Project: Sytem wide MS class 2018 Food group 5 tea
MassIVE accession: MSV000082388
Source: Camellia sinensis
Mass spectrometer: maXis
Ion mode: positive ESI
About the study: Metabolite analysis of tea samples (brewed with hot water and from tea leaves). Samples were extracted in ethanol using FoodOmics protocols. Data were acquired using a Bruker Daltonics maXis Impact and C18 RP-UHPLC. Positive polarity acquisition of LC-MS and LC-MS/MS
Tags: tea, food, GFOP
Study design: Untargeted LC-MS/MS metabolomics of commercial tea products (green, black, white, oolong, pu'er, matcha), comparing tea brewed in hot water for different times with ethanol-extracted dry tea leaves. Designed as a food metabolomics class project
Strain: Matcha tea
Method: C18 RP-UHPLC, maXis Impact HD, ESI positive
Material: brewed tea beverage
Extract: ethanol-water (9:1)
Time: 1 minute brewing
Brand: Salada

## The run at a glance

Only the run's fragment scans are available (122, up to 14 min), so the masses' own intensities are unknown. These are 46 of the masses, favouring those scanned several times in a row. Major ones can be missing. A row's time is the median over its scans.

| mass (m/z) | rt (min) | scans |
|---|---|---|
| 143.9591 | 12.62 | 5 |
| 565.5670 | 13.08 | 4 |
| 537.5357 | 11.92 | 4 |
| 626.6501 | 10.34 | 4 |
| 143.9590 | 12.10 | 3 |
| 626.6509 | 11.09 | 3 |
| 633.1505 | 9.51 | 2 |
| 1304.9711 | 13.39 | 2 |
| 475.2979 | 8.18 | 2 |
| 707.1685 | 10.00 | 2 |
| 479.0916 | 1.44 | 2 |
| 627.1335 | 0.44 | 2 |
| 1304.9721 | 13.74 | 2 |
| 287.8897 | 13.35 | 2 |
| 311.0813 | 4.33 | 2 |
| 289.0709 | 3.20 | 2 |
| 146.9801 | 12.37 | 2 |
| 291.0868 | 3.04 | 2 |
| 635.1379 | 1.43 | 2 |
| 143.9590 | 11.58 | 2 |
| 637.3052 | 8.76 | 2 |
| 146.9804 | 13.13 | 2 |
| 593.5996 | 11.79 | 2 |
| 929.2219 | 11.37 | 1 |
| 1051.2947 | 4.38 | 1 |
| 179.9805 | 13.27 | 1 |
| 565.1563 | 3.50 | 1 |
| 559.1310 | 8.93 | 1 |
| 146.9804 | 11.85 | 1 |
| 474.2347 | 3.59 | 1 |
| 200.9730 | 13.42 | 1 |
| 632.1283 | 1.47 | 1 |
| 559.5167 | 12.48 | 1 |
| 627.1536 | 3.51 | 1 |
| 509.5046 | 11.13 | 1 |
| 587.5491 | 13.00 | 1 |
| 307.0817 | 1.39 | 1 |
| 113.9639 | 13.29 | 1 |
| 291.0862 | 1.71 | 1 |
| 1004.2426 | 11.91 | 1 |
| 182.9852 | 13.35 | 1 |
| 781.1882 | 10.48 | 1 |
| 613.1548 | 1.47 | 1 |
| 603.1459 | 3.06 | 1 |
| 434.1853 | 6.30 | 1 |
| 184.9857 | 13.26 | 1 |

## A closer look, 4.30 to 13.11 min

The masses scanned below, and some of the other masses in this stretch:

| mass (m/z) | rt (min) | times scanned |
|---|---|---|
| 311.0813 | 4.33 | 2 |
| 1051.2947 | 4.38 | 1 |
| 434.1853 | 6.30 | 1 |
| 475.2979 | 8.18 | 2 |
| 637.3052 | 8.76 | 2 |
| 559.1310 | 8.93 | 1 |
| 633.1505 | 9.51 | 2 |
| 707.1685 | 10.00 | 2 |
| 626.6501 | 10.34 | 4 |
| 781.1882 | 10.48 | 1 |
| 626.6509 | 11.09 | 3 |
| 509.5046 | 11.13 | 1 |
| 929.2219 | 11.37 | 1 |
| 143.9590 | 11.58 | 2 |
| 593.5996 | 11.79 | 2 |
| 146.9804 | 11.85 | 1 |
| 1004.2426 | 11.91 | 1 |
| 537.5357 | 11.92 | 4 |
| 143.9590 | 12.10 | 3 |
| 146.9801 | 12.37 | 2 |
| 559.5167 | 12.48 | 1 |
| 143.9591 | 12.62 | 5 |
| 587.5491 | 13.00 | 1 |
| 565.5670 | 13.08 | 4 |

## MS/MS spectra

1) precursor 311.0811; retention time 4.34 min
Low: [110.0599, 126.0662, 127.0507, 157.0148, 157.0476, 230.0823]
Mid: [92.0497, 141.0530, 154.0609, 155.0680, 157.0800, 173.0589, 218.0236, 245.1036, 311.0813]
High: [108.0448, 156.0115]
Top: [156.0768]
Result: Likely Sulfadimethoxine, COc1cc(NS(=O)(=O)c2ccc(N)cc2)nc(OC)n1 (C12H14N4O4S, [M+H]+). Confidence 0.79. Likely class: Benzene and substituted derivatives.
Chance of each structure for C12H14N4O4S [M+H]+: Sulfadimethoxine, COc1cc(NS(=O)(=O)c2ccc(N)cc2)nc(OC)n1: 0.79 | sulphamoprine, COc1cc(OC)nc(NS(=O)(=O)c2ccc(N)cc2)n1: 0.09 | Sulfadoxine, COc1ncnc(NS(=O)(=O)c2ccc(N)cc2)c1OC: 0.05 | something else: 0.07
Peaks: 311.0813 = C12H15N4O4S+ (precursor) | 245.1036 = C12H13N4O2+ (loss of H2O2S) | 218.0236 = C6H8N3O4S+ (*S(=O)(=O)Nc1cc(OC)nc(OC)n1) | 156.0768 = C6H10N3O2+ (*Nc1cc(OC)nc(OC)n1) | 156.0115 = C6H6NO2S+ (*S(=O)(=O)c1ccc(N)cc1) | 154.0609 = C6H8N3O2+ (*Nc1cc(OC)nc(OC)n1) | 127.0507 = C5H7N2O2+ (loss of C7H8N2O2S) | 108.0448 = C6H6NO+ | 92.0497 = C6H6N+ (*c1ccc(N)cc1)

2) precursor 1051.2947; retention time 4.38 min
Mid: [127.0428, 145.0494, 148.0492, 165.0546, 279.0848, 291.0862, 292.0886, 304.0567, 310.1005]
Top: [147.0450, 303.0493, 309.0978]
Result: Composition C47H55O27+; not identified further. Confidence 0.99. Likely class: Flavonoids.
Peaks: 309.0978 = C15H17O7+ | 303.0493 = C15H11O7+ | 291.0862 = C15H15O6+ | 279.0848 = C14H15O6+ | 165.0546 = C9H9O3+ | 145.0494 = C6H9O4+

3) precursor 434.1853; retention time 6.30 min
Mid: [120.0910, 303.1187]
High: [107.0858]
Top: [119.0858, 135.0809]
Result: Formula: undetermined. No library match.

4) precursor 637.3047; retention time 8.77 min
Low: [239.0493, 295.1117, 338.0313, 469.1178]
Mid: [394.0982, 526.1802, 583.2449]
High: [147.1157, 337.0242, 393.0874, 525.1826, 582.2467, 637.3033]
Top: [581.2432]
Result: Tentative composition C33H51O8P2+. Confidence 0.58.
Chance of each structure for C33H50O8P2 [M+H]+: CC(C)(C)c1ccc(OP2(=O)OCC3(CO2)COP(=O)(Oc2ccc(C(C)(C)C)cc2C(C)(C)C)OC3)c(C(C)(C)C)c1: 0.47 | something else: 0.53
Peaks: 637.3033 = C33H51O8P2+ (precursor) | 581.2432 = C29H43O8P2+ (loss of C4H8) | 525.1826 = C25H35O8P2+ (loss of C8H16) | 469.1178 = C21H27O8P2+ (loss of C12H24) | 393.0874 = C15H23O8P2+ | 147.1157 = C11H15+

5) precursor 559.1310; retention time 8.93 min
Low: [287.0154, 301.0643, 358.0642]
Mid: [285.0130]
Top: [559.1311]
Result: Tentative composition C25H22ClF2N6O5+. Confidence 0.53.
Chance of each structure for C25H21ClF2N6O5 [M+H]+: CCNC(=O)c1cc(Cl)cc(-c2nn(CC(=O)N(CC)c3ccc4c(c3)OC(F)(F)O4)c(=O)c3[nH]cnc23)c1: 0.22 | CCN(C(=O)Cn1nc(-c2ccc(Cl)c(C(=O)N(C)C)c2)c2nc[nH]c2c1=O)c1ccc2c(c1)OC(F)(F)O2: 0.06 | CCN(C(=O)Cn1nc(-c2cc(Cl)cc(C(=O)N(C)C)c2)c2nc[nH]c2c1=O)c1ccc2c(c1)OC(F)(F)O2: 0.05 | CCN(C(=O)Cn1nc(-c2ccc(C(=O)N(C)C)c(Cl)c2)c2nc[nH]c2c1=O)c1ccc2c(c1)OC(F)(F)O2: 0.05 | something else: 0.62

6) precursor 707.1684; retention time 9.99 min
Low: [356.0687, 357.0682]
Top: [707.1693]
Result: Likely siloxane background ion. A better scan would help confirm this. Confidence 0.93.

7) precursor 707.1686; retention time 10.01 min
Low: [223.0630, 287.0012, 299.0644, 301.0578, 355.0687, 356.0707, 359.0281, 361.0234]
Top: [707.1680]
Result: Likely siloxane background ion. A better scan would help confirm this. Confidence 0.93.

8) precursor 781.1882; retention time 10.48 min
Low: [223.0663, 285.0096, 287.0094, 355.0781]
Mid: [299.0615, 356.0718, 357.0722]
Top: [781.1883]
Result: Likely siloxane background ion. A better scan would help confirm this. Confidence 0.93.

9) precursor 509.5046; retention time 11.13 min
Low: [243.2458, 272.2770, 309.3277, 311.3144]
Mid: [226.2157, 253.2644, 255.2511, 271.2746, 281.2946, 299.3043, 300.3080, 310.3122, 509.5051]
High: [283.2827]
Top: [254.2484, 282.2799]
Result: [M+H]+ of C32H64N2O2; a weak lead is N-[2-(tetradecanoylamino)ethyl]hexadecanamide, CCCCCCCCCCCCCCCC(=O)NCCNC(=O)CCCCCCCCCCCCC or something close to it. Confidence 0.50.
Peaks: 509.5051 = C32H65N2O2+ (precursor) | 299.3043 = C18H39N2O+ | 282.2799 = C18H36NO+ | 281.2946 = C18H37N2+ | 271.2746 = C16H35N2O+ | 254.2484 = C16H32NO+ | 253.2644 = C16H33N2+ | 226.2157 = C14H28NO+

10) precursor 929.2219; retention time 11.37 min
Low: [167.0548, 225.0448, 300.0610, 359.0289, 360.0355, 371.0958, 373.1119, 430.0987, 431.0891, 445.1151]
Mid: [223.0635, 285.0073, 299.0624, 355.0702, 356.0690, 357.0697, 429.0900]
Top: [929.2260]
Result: Likely siloxane background ion. Confidence 0.95.

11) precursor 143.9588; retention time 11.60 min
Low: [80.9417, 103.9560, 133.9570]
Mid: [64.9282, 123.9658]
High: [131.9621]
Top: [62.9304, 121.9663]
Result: Likely inorganic or metal-containing ion. Confidence 0.80.

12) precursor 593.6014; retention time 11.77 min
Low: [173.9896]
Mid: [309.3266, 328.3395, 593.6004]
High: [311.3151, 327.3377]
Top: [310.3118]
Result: Likely CCCCCCCCCCCCCCCCCC(=O)NCCNC(=O)CCCCCCCCCCCCCCCCC or a close isomer (C38H76N2O2, [M+H]+). Confidence 0.75.
Peaks: 593.6004 = C38H77N2O2+ (precursor) | 327.3377 = C20H43N2O+ | 310.3118 = C20H40NO+ | 309.3266 = C20H41N2+

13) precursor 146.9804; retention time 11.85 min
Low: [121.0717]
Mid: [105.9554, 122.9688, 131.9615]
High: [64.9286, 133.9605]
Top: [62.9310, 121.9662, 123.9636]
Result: Likely inorganic or metal-containing ion. Confidence 0.80.

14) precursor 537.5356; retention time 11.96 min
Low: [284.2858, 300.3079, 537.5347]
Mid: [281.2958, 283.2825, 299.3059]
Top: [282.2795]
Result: [M+H]+ of C34H68N2O2; a weak lead is N-[2-(hexadecanoylamino)ethyl]hexadecanamide, CCCCCCCCCCCCCCCC(=O)NCCNC(=O)CCCCCCCCCCCCCCC or something close to it. Confidence 0.68.
Peaks: 537.5347 = C34H69N2O2+ (precursor) | 299.3059 = C18H39N2O+ | 282.2795 = C18H36NO+ | 281.2958 = C18H37N2+

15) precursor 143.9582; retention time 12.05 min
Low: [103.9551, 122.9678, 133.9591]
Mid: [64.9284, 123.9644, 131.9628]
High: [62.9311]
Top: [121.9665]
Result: Likely inorganic or metal-containing ion. Confidence 0.80.

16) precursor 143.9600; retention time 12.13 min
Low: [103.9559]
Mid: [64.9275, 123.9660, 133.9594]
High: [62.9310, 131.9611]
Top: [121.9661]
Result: Likely inorganic or metal-containing ion. Confidence 0.80.

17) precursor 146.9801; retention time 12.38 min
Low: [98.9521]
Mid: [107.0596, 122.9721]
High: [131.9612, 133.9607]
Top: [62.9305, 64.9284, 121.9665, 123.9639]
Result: Likely inorganic or metal-containing ion. Confidence 0.80.

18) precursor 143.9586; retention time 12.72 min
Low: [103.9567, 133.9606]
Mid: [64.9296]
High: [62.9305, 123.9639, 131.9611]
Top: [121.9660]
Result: Likely inorganic or metal-containing ion. Confidence 0.80.

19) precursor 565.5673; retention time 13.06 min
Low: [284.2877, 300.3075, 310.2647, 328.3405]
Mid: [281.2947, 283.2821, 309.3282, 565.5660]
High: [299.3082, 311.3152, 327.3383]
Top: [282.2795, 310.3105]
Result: Likely N-[2-(hexadecanoylamino)ethyl]octadecanamide, CCCCCCCCCCCCCCCCCC(=O)NCCNC(=O)CCCCCCCCCCCCCCC or a close isomer (C36H72N2O2, [M+H]+). Confidence 0.73.
Peaks: 565.5660 = C36H73N2O2+ (precursor) | 327.3383 = C20H43N2O+ | 310.3105 = C20H40NO+ | 282.2795 = C18H36NO+ | 281.2947 = C18H37N2+

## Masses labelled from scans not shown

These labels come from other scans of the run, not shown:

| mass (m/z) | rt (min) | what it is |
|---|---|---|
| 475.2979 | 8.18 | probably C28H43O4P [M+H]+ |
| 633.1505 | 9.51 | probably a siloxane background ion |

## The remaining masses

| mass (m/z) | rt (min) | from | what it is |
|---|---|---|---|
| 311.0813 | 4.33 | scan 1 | likely Sulfadimethoxine, C12H14N4O4S [M+H]+, often an added standard |
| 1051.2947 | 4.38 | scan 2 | C47H55O27+ |
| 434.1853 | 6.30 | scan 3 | not assigned |
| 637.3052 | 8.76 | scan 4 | tentatively C33H51O8P2+ |
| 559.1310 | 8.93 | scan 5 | tentatively C25H22ClF2N6O5+ |
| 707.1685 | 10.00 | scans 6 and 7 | probably a siloxane background ion |
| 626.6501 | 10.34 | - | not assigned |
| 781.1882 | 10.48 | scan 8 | probably a siloxane background ion |
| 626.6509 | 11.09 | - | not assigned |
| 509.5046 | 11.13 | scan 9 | tentatively N-[2-(tetradecanoylamino)ethyl]hexadecanamide or an isomer, C32H64N2O2 [M+H]+, usually a lab contaminant |
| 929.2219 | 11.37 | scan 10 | probably a siloxane background ion |
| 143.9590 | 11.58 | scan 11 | probably an inorganic or metal-containing ion |
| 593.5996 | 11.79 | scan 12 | likely CCCCCCCCCCCCCCCCCC(=O)NCCNC(=O)CCCCCCCCCCCCCCCCC or an isomer, C38H76N2O2 [M+H]+, usually a lab contaminant |
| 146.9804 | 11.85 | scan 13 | probably an inorganic or metal-containing ion |
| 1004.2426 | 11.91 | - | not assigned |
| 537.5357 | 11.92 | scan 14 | tentatively N-[2-(hexadecanoylamino)ethyl]hexadecanamide or an isomer, C34H68N2O2 [M+H]+, usually a lab contaminant |
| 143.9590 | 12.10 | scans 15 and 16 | probably an inorganic or metal-containing ion |
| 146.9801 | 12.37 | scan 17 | probably an inorganic or metal-containing ion |
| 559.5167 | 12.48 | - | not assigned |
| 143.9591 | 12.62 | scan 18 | probably an inorganic or metal-containing ion |
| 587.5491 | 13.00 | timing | probably [M+Na]+ of the molecule that gives 565.5670 (likely N-[2-(hexadecanoylamino)ethyl]octadecanamide or an isomer), usually a lab contaminant |
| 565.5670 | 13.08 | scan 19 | likely N-[2-(hexadecanoylamino)ethyl]octadecanamide or an isomer, C36H72N2O2 [M+H]+, usually a lab contaminant |

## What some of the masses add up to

- At 13.08 min, 2 masses probably come from one molecule, likely N-[2-(hexadecanoylamino)ethyl]octadecanamide or an isomer (C36H72N2O2), usually a lab contaminant: 565.5670 [M+H]+ and 587.5491 [M+Na]+.